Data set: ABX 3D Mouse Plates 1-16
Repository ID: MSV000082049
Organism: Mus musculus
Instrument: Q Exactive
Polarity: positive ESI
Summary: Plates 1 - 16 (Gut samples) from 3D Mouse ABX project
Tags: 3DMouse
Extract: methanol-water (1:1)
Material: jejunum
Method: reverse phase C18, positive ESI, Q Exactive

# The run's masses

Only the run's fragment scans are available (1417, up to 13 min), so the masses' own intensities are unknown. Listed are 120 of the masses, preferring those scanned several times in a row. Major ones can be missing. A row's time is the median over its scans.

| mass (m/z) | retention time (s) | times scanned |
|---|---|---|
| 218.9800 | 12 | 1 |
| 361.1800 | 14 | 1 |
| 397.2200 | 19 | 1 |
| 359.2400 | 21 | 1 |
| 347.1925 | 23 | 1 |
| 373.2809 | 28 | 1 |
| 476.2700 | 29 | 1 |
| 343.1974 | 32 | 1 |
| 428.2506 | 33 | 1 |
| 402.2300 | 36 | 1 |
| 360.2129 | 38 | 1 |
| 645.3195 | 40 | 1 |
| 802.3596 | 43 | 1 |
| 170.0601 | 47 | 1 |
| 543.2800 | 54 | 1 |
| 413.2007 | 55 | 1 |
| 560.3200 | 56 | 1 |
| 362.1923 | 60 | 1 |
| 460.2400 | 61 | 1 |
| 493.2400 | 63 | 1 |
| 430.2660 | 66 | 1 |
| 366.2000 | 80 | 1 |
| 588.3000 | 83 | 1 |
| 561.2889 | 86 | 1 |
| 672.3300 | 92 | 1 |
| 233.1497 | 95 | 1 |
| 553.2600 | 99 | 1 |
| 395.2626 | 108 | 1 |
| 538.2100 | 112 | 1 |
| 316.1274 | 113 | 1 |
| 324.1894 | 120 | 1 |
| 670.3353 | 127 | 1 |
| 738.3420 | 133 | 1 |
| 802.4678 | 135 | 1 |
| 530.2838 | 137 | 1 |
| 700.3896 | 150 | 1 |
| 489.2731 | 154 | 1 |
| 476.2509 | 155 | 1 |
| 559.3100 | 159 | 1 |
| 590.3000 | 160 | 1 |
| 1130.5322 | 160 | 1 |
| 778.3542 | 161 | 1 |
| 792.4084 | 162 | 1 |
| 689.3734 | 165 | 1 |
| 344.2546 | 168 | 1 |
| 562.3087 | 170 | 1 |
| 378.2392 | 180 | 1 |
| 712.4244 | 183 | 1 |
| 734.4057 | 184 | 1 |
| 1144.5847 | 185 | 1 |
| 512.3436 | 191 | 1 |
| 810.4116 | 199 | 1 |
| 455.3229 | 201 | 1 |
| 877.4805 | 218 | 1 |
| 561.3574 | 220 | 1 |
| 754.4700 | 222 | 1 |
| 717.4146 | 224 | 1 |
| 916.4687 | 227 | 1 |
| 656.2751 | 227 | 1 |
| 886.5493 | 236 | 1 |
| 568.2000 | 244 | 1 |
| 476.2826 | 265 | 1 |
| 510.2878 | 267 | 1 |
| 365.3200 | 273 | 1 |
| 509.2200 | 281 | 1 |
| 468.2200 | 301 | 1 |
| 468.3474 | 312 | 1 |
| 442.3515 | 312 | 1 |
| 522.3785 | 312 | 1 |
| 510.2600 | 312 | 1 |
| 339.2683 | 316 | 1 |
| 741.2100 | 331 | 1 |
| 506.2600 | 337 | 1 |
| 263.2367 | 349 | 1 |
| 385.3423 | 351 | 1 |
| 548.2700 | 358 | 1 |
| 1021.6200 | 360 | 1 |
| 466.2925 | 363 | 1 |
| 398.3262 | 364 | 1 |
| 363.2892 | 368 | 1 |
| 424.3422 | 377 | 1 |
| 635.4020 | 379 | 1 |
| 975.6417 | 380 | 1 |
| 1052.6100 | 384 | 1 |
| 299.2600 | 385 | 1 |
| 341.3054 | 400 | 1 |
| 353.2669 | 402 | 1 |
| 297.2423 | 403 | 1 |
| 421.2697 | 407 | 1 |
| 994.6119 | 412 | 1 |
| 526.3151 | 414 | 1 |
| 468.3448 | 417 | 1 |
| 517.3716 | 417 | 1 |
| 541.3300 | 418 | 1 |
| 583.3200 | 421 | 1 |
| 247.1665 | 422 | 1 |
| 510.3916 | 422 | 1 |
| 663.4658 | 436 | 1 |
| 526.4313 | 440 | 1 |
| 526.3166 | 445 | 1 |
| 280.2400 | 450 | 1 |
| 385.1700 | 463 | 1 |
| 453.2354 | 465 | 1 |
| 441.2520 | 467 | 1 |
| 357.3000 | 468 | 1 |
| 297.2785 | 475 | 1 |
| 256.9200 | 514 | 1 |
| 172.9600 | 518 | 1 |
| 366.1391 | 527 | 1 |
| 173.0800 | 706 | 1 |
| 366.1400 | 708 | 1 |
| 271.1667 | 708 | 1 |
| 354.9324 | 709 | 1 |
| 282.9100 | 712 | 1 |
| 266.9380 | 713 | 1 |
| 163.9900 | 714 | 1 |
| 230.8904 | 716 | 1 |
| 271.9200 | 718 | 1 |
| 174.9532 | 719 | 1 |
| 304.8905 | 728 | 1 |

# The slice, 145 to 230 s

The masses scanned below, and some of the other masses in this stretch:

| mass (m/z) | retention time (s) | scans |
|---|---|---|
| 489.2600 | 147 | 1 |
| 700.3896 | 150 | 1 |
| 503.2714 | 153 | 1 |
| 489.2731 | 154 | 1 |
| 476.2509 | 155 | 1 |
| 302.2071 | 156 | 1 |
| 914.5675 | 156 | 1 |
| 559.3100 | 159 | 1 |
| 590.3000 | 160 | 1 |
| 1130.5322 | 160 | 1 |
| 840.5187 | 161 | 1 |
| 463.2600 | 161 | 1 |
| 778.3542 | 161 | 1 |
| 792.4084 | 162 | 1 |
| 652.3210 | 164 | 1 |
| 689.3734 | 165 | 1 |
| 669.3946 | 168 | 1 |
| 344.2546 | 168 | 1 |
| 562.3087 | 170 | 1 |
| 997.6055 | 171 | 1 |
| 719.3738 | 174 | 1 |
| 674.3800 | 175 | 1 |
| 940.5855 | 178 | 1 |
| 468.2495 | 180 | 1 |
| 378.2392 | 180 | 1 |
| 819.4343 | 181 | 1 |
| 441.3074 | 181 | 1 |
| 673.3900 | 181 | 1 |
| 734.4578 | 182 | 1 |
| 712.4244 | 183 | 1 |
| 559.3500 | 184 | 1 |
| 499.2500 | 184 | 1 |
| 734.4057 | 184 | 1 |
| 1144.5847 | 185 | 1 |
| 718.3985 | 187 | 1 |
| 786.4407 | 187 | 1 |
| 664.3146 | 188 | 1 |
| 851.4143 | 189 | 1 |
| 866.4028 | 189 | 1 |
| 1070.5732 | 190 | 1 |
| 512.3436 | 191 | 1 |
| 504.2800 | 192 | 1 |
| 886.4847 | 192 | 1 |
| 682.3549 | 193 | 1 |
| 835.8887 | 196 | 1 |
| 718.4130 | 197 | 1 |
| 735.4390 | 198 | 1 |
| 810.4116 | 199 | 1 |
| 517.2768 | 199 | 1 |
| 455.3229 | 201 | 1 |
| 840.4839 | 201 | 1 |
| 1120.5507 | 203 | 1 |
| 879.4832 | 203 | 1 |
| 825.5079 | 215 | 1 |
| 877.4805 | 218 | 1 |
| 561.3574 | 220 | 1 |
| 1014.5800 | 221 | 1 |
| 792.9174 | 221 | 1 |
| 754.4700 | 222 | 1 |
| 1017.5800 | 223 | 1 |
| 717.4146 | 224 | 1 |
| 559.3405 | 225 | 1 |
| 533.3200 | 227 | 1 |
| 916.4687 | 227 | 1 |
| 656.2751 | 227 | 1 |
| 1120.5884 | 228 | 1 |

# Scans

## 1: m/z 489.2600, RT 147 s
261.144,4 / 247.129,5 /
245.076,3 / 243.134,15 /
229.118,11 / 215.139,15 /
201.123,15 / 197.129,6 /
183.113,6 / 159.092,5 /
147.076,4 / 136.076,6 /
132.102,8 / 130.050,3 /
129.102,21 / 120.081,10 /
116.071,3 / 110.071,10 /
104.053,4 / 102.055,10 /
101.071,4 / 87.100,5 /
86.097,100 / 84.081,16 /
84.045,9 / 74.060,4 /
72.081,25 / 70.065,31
Tentative formulas, best first: C26H37N2O7+, score 0.32. By mass alone: 159.092 C10H11N2+, 136.076 C8H10NO+, 132.102 C6H14NO2+, 120.081 C8H10N+, 110.071 C5H8N3+, 102.055 C4H8NO2+, 86.097 C5H12N+, 84.081 C5H10N+, 84.045 C4H6NO+, 72.081 C4H10N+, 70.065 C4H8N+.

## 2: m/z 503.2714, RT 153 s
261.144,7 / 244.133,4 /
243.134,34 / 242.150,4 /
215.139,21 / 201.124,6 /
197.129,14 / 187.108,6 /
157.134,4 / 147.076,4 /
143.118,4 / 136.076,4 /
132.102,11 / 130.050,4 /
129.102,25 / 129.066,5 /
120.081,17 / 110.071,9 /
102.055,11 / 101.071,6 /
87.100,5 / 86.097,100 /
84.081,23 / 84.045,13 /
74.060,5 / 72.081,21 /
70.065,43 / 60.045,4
Tentative composition C22H39N4O9+. Confidence 0.74.
Assigned peaks:
  70.065 C4H8N+
  72.081 C4H10N+
  74.060 C3H8NO+
  84.045 C4H6NO+
  84.081 C5H10N+
  86.097 C5H12N+
  101.071 C4H9N2O+
  102.055 C4H8NO2+
  110.071 C5H8N3+
  120.081 C8H10N+
  129.066 C5H9N2O2+
  130.050 C5H8NO3+
  132.102 C6H14NO2+
  136.076 C8H10NO+
  143.118 C7H15N2O+
  147.076 C5H11N2O3+
  187.108 C8H15N2O3+
  197.129 C10H17N2O2+
  201.124 C9H17N2O3+
  215.139 C10H19N2O3+
  243.134 C11H19N2O4+
  261.144 C11H21N2O5+

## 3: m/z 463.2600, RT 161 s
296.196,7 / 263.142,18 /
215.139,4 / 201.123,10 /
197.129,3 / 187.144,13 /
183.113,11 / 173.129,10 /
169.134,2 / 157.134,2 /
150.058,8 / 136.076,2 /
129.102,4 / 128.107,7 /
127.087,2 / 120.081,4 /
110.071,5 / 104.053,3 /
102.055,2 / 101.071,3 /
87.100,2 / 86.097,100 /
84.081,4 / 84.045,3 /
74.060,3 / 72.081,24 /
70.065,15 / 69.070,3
Ion C20H39N4O6S+, likely [M+H]+ of C20H38N4O6S; structure open. Confidence 0.80.
Assigned peaks:
  70.065 C4H8N+
  72.081 C4H10N+
  84.081 C5H10N+
  86.097 C5H12N+
  110.071 C5H8N3+
  128.107 C7H14NO+
  150.058 C5H12NO2S+
  173.129 C8H17N2O2+
  183.113 C9H15N2O2+
  187.144 C9H19N2O2+
  201.123 C9H17N2O3+
  215.139 C10H19N2O3+
  263.142 C11H23N2O3S+
  296.196 C15H26N3O3+

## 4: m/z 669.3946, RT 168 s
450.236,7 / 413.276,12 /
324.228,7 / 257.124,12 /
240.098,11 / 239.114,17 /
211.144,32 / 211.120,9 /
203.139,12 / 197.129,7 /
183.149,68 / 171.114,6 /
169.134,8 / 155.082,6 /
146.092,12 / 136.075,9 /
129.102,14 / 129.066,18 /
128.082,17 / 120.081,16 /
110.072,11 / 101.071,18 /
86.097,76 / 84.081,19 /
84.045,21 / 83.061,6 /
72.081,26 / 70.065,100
By mass alone: 169.134 C9H17N2O+, 155.082 C7H11N2O2+, 146.092 C5H12N3O2+, 129.066 C5H9N2O2+, 128.082 C5H10N3O+, 120.081 C8H10N+, 110.072 C5H8N3+, 101.071 C4H9N2O+, 86.097 C5H12N+, 84.081 C5H10N+, 84.045 C4H6NO+, 83.061 C4H7N2+, 72.081 C4H10N+, 70.065 C4H8N+.

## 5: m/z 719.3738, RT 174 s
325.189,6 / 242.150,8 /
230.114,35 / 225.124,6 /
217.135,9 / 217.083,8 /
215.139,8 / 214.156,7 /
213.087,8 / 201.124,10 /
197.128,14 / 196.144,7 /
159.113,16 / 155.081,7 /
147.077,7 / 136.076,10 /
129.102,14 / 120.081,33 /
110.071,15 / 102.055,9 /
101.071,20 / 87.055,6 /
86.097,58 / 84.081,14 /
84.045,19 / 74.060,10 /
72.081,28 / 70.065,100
By mass alone: 159.113 C7H15N2O2+, 155.081 C7H11N2O2+, 147.077 C5H11N2O3+, 136.076 C8H10NO+, 120.081 C8H10N+, 110.071 C5H8N3+, 102.055 C4H8NO2+, 101.071 C4H9N2O+, 87.055 C3H7N2O+, 86.097 C5H12N+, 84.081 C5H10N+, 84.045 C4H6NO+, 74.060 C3H8NO+, 72.081 C4H10N+, 70.065 C4H8N+.

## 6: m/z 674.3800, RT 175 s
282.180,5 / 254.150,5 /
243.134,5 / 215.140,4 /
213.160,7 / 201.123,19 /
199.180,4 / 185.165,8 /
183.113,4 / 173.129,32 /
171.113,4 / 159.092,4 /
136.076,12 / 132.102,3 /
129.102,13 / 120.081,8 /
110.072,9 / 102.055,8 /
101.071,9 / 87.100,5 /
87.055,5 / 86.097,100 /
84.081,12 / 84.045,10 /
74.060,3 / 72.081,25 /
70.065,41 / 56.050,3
By mass alone: 173.129 C8H17N2O2+, 136.076 C8H10NO+, 120.081 C8H10N+, 110.072 C5H8N3+, 102.055 C4H8NO2+, 101.071 C4H9N2O+, 87.055 C3H7N2O+, 86.097 C5H12N+, 84.081 C5H10N+, 84.045 C4H6NO+, 72.081 C4H10N+, 70.065 C4H8N+.

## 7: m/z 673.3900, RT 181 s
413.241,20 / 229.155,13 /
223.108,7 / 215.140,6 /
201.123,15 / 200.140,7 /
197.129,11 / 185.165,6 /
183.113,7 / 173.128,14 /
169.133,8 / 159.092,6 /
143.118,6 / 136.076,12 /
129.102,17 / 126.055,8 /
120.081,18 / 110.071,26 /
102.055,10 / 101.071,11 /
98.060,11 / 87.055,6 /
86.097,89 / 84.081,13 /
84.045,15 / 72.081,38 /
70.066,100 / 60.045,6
By mass alone: 173.128 C8H17N2O2+, 169.133 C9H17N2O+, 159.092 C10H11N2+, 143.118 C7H15N2O+, 136.076 C8H10NO+, 126.055 C6H8NO2+, 120.081 C8H10N+, 110.071 C5H8N3+, 102.055 C4H8NO2+, 101.071 C4H9N2O+, 98.060 C5H8NO+, 87.055 C3H7N2O+, 86.097 C5H12N+, 84.081 C5H10N+, 84.045 C4H6NO+, 72.081 C4H10N+, 70.066 C4H8N+, 60.045 C2H6NO+.

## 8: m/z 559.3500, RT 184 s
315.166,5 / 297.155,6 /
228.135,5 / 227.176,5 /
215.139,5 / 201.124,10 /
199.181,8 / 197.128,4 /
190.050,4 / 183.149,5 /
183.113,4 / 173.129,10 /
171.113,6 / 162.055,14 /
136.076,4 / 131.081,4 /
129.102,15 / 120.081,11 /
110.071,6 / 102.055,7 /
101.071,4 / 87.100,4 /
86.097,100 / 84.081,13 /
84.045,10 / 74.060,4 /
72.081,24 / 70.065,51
By mass alone: 173.129 C8H17N2O2+, 171.113 C8H15N2O2+, 120.081 C8H10N+, 110.071 C5H8N3+, 102.055 C4H8NO2+, 86.097 C5H12N+, 84.081 C5H10N+, 84.045 C4H6NO+, 72.081 C4H10N+, 70.065 C4H8N+.

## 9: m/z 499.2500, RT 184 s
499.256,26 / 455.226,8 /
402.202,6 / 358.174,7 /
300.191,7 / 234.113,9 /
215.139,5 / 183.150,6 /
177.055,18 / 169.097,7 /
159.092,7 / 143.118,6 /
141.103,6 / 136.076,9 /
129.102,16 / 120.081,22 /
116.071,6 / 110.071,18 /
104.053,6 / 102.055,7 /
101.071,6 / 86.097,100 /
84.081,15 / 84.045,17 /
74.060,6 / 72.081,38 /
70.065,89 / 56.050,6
Ion C24H36N4NaO6+, likely [M+Na]+ of C24H36N4O6; structure open. This scan alone may not settle the call. Confidence 0.80.
Possible structures for C24H36N4O6 [M+Na]+ (probability):
  CCC(C)C(N)C(=O)NC(C(=O)NC(Cc1ccccc1)C(=O)N1CCCC1C(=O)O)C(C)O (in silico) (0.07)
  CCC(C)C(NC(=O)C(N)C(C)O)C(=O)NC(Cc1ccccc1)C(=O)N1CCCC1C(=O)O (in silico) (0.03)
  other (0.90)
Assigned peaks:
  56.050 C3H6N+
  70.065 C4H8N+
  72.081 C4H10N+
  74.060 C3H8NO+
  84.045 C4H6NO+
  84.081 C5H10N+
  86.097 C5H12N+
  101.071 C4H9N2O+
  102.055 C4H8NO2+
  110.071 C5H8N3+
  116.071 C5H10NO2+
  120.081 C8H10N+
  136.076 C8H10NO+
  141.103 C7H13N2O+
  143.118 C7H15N2O+
  159.092 C10H11N2+
  169.097 C8H13N2O2+
  177.055 C10H9O3+
  183.150 C10H19N2O+
  215.139 C10H19N2O3+
  234.113 C13H16NO3+
  300.191 C14H26N3O4+
  358.174 C17H25N3NaO4+
  402.202 C21H28N3O5+ (loss of C3H8NNaO)
  455.226 C22H32N4NaO5+ (loss of C2H4O)
  499.256 C24H36N4NaO6+ precursor

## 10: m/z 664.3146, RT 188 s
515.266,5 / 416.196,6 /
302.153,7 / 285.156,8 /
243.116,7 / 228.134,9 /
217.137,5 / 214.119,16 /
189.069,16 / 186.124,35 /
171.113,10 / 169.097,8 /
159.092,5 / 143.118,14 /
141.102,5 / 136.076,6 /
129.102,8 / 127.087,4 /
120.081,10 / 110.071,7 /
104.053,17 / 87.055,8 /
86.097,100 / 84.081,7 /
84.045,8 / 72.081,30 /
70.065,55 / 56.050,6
Ion C27H50N7O8S2+, likely [M+H]+ of C27H49N7O8S2; structure open. Confidence 0.90. Class: Carboxylic acids and derivatives.
Possible structures for C27H49N7O8S2 [M+H]+ (probability):
  CCC(C)C(NC(=O)CNC(=O)C(N)CCSC)C(=O)NC(CC(N)=O)C(=O)NC(C(=O)NC(CCSC)C(=O)O)C(C)C (in silico) (0.12)
  other (0.88)
Assigned peaks:
  56.050 C3H6N+
  70.065 C4H8N+
  72.081 C4H10N+
  84.045 C4H6NO+
  84.081 C5H10N+
  86.097 C5H12N+
  87.055 C3H7N2O+
  104.053 C4H10NS+
  110.071 C5H8N3+
  120.081 C8H10N+
  127.087 C6H11N2O+
  136.076 C8H10NO+
  141.102 C7H13N2O+
  143.118 C7H15N2O+
  159.092 C10H11N2+
  169.097 C8H13N2O2+
  171.113 C8H15N2O2+
  186.124 C8H16N3O2+
  214.119 C9H16N3O3+
  217.137 C10H21N2OS+
  228.134 C10H18N3O3+
  243.116 C11H19N2O2S+
  416.196 C17H30N5O5S+

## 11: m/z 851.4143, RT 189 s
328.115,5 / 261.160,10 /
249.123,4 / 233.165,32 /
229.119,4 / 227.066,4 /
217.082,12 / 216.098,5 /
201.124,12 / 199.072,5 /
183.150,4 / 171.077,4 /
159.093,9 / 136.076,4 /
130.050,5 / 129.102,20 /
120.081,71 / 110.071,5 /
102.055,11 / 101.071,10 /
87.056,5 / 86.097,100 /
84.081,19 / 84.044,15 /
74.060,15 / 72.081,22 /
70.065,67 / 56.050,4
Tentative composition C38H59N8O14+. Confidence 0.89.
Assigned peaks:
  70.065 C4H8N+
  72.081 C4H10N+
  74.060 C3H8NO+
  84.044 C4H6NO+
  84.081 C5H10N+
  86.097 C5H12N+
  87.056 C3H7N2O+
  101.071 C4H9N2O+
  102.055 C4H8NO2+
  110.071 C5H8N3+
  120.081 C8H10N+
  130.050 C5H8NO3+
  136.076 C8H10NO+
  159.093 C10H11N2+
  171.077 C7H11N2O3+
  183.150 C10H19N2O+
  199.072 C8H11N2O4+
  201.124 C9H17N2O3+
  216.098 C8H14N3O4+
  217.082 C8H13N2O5+
  229.119 C10H17N2O4+
  233.165 C14H21N2O+
  249.123 C13H17N2O3+
  261.160 C15H21N2O2+

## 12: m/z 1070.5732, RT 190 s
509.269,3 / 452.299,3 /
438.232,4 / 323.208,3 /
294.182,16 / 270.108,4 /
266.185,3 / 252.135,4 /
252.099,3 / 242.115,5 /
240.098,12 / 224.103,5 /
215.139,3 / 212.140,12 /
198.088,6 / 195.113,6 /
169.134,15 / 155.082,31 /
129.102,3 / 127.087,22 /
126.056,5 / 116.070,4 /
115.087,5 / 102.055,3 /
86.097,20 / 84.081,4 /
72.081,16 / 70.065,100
By mass alone: 169.134 C9H17N2O+, 155.082 C7H11N2O2+, 127.087 C6H11N2O+, 86.097 C5H12N+, 72.081 C4H10N+, 70.065 C4H8N+.

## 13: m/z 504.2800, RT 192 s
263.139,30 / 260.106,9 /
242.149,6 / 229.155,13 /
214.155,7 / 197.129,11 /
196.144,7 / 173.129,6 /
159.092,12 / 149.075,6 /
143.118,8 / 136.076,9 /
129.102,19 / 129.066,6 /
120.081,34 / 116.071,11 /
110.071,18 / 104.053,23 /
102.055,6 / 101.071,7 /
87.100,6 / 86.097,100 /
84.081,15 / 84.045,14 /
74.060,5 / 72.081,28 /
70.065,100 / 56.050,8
Tentative composition C25H38N5O6+. Confidence 0.69.
Assigned peaks:
  56.050 C3H6N+
  70.065 C4H8N+
  72.081 C4H10N+
  74.060 C3H8NO+
  84.045 C4H6NO+
  84.081 C5H10N+
  86.097 C5H12N+
  101.071 C4H9N2O+
  102.055 C4H8NO2+
  110.071 C5H8N3+
  116.071 C5H10NO2+
  120.081 C8H10N+
  129.066 C5H9N2O2+
  136.076 C8H10NO+
  143.118 C7H15N2O+
  159.092 C10H11N2+
  173.129 C8H17N2O2+
  196.144 C10H18N3O+
  197.129 C10H17N2O2+
  214.155 C10H20N3O2+
  229.155 C11H21N2O3+
  242.149 C11H20N3O3+
  260.106 C18H14NO+
  263.139 C14H19N2O3+

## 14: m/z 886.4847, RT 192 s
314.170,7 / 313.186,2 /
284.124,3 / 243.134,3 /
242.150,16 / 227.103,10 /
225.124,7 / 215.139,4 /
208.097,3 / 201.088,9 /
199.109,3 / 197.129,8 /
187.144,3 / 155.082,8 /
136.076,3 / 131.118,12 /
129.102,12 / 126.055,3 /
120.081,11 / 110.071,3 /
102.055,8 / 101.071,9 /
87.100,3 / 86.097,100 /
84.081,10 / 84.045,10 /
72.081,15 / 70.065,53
By mass alone: 155.082 C7H11N2O2+, 131.118 C6H15N2O+, 120.081 C8H10N+, 102.055 C4H8NO2+, 101.071 C4H9N2O+, 86.097 C5H12N+, 84.081 C5H10N+, 84.045 C4H6NO+, 72.081 C4H10N+, 70.065 C4H8N+.

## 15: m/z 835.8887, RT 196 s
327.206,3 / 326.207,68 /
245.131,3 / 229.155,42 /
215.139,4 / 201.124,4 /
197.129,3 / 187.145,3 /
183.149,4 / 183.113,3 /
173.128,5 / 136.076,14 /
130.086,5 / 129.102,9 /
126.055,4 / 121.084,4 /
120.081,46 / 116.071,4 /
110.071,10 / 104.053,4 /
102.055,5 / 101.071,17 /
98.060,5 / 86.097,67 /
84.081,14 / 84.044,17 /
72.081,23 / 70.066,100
By mass alone: 173.128 C8H17N2O2+, 136.076 C8H10NO+, 120.081 C8H10N+, 110.071 C5H8N3+, 102.055 C4H8NO2+, 101.071 C4H9N2O+, 86.097 C5H12N+, 84.081 C5H10N+, 84.044 C4H6NO+, 72.081 C4H10N+, 70.066 C4H8N+.

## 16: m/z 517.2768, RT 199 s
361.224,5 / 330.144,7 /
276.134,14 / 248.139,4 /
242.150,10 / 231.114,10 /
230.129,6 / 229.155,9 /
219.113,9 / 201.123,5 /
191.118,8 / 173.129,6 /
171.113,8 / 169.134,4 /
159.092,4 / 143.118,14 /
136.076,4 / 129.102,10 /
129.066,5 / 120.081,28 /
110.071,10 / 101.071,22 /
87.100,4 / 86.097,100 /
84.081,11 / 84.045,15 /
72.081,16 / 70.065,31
Tentative formulas, best first: C25H37N6O6+, score 0.12. By mass alone: 173.129 C8H17N2O2+, 171.113 C8H15N2O2+, 143.118 C7H15N2O+, 120.081 C8H10N+, 110.071 C5H8N3+, 101.071 C4H9N2O+, 86.097 C5H12N+, 84.081 C5H10N+, 84.045 C4H6NO+, 72.081 C4H10N+, 70.065 C4H8N+.

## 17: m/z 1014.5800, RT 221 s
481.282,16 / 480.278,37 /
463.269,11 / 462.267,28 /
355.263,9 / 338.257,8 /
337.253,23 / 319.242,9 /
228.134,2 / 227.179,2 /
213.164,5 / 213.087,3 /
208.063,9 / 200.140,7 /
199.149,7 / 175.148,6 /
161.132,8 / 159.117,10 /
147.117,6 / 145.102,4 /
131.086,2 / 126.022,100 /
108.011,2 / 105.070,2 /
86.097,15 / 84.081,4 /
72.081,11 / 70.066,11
By mass alone: 161.132 C12H17+, 159.117 C12H15+, 147.117 C11H15+, 86.097 C5H12N+, 72.081 C4H10N+, 70.066 C4H8N+.

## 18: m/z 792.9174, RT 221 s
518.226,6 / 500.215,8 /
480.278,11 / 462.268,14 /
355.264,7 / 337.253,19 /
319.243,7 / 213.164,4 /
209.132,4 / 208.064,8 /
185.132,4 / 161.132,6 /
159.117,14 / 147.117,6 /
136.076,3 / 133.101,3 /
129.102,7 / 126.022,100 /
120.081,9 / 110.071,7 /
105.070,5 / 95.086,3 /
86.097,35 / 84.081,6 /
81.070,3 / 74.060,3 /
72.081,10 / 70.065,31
By mass alone: 161.132 C12H17+, 159.117 C12H15+, 147.117 C11H15+, 120.081 C8H10N+, 110.071 C5H8N3+, 105.070 C8H9+, 86.097 C5H12N+, 84.081 C5H10N+, 72.081 C4H10N+, 70.065 C4H8N+.

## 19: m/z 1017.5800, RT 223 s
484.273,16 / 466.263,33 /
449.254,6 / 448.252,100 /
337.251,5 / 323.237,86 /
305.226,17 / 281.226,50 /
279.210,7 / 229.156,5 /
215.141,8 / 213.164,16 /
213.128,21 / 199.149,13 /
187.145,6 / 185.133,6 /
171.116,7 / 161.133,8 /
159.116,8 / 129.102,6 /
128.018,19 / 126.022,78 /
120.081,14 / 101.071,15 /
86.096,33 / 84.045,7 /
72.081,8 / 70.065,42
By mass alone: 161.133 C12H17+, 159.116 C12H15+, 120.081 C8H10N+, 101.071 C4H9N2O+, 86.096 C5H12N+, 84.045 C4H6NO+, 72.081 C4H10N+, 70.065 C4H8N+.

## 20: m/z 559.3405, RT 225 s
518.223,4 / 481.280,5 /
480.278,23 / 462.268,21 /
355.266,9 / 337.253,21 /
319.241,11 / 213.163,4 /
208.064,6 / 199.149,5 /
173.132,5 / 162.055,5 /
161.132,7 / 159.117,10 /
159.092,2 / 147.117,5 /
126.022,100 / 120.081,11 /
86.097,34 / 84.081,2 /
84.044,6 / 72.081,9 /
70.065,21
Tentative composition C28H51N2O7S+. Confidence 0.59.
Possible structures for C28H47NO7S [M+NH4]+ (probability):
  CC(CCC(=O)NCCS(=O)(=O)O)C1CCC2C3C(=O)CC4CC(OCCO)CCC4(C)C3CCC12C (in silico) (0.11)
  other (0.89)
Assigned peaks:
  70.065 C4H8N+
  72.081 C4H10N+
  84.044 C4H6NO+
  86.097 C5H12N+
  120.081 C8H10N+
  126.022 C2H8NO3S+
  147.117 C11H15+
  159.117 C12H15+
  161.132 C12H17+
  162.055 C9H8NO2+
  199.149 C15H19+
  208.064 C7H14NO4S+
  213.163 C16H21+
  319.241 C16H35N2O2S+
  337.253 C16H37N2O3S+
  355.266 C21H39O2S+
  462.268 C26H40NO4S+
  480.278 C26H42NO5S+

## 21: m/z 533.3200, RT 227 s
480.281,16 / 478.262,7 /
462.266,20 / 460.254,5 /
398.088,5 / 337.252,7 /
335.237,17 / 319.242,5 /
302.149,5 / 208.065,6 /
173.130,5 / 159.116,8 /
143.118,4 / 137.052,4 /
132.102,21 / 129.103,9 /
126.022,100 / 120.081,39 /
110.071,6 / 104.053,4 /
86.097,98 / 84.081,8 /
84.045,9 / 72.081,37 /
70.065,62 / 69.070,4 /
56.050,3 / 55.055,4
By mass alone: 132.102 C6H14NO2+, 120.081 C8H10N+, 110.071 C5H8N3+, 86.097 C5H12N+, 84.081 C5H10N+, 84.045 C4H6NO+, 72.081 C4H10N+, 70.065 C4H8N+.

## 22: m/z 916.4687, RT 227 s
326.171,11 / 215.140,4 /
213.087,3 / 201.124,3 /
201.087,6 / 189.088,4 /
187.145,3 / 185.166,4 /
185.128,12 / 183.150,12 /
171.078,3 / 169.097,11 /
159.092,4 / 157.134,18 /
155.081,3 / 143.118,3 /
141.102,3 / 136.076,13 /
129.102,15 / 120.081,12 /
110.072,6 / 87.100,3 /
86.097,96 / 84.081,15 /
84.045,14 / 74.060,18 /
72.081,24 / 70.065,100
By mass alone: 169.097 C8H13N2O2+, 157.134 C8H17N2O+, 136.076 C8H10NO+, 120.081 C8H10N+, 110.072 C5H8N3+, 86.097 C5H12N+, 84.081 C5H10N+, 84.045 C4H6NO+, 74.060 C3H8NO+, 72.081 C4H10N+, 70.065 C4H8N+.

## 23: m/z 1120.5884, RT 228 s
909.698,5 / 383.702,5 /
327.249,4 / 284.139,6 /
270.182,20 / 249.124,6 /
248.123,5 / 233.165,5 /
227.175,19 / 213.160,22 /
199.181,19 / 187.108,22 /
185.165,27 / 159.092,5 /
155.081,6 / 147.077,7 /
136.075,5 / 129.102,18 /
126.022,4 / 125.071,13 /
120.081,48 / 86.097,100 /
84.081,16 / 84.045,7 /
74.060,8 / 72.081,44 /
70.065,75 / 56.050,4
By mass alone: 159.092 C10H11N2+, 155.081 C7H11N2O2+, 147.077 C5H11N2O3+, 125.071 C6H9N2O+, 120.081 C8H10N+, 86.097 C5H12N+, 84.081 C5H10N+, 84.045 C4H6NO+, 74.060 C3H8NO+, 72.081 C4H10N+, 70.065 C4H8N+.

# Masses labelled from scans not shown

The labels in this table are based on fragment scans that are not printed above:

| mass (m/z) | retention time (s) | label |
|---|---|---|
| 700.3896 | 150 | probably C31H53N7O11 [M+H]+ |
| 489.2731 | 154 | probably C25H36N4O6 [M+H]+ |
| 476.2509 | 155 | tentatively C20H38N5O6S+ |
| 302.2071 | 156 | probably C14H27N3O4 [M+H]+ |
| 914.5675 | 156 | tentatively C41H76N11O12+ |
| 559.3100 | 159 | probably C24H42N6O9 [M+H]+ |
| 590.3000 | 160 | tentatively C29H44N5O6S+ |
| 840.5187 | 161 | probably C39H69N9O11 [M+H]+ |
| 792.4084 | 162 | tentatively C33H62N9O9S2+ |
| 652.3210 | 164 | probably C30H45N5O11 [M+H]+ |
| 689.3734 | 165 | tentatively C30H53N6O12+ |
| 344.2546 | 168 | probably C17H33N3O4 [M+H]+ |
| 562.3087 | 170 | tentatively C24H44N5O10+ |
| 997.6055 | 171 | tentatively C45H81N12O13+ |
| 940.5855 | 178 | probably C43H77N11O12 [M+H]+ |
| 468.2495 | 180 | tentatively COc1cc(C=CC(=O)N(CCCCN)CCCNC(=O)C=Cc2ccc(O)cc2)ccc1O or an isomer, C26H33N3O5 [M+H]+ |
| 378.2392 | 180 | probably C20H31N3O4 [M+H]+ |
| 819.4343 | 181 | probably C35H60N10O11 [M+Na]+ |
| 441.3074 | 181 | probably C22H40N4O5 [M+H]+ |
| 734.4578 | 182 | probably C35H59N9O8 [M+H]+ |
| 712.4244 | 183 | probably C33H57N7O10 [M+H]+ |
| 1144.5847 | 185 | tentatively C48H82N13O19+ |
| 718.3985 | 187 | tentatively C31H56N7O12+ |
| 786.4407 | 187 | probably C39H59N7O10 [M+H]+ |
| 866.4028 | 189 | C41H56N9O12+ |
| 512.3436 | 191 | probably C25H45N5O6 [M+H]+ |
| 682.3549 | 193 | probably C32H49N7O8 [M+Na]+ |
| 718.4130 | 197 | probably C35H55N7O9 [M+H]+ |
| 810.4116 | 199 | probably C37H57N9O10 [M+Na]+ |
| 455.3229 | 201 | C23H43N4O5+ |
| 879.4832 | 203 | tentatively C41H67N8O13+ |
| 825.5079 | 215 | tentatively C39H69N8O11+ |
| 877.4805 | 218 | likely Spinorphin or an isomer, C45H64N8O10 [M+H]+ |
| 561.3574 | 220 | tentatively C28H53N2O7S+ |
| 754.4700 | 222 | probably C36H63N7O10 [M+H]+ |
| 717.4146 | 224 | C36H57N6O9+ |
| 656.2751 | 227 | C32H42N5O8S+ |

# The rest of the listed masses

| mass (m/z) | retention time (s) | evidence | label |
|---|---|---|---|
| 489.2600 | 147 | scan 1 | unassigned |
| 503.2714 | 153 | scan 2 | tentatively C22H39N4O9+ |
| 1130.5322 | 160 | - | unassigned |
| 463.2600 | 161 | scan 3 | probably C20H38N4O6S [M+H]+ |
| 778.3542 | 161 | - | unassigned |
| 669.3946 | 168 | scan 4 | unassigned |
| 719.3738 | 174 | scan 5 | unassigned |
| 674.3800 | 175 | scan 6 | unassigned |
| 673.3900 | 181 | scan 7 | unassigned |
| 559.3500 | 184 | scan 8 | unassigned |
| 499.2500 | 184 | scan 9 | probably C24H36N4O6 [M+Na]+ |
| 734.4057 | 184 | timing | probably [M+Na]+ of the molecule that gives 712.4244 (C33H57N7O10) |
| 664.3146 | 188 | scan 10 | probably C27H49N7O8S2 [M+H]+ |
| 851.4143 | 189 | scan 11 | tentatively C38H59N8O14+ |
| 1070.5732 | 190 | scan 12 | unassigned |
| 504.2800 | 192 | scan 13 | tentatively C25H38N5O6+ |
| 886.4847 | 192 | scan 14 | unassigned |
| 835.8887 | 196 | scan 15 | unassigned |
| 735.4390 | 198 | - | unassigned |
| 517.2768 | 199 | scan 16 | unassigned |
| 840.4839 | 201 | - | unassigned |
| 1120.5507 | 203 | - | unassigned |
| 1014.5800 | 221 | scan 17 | unassigned |
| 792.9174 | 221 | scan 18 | unassigned |
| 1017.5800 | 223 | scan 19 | unassigned |
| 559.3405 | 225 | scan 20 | tentatively C28H51N2O7S+ |
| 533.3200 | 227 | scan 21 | unassigned |
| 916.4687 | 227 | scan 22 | unassigned |
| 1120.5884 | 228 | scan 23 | unassigned |

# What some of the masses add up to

- At 183 s, 2 masses probably come from one molecule, C33H57N7O10: 712.4244 [M+H]+ and 734.4057 [M+Na]+.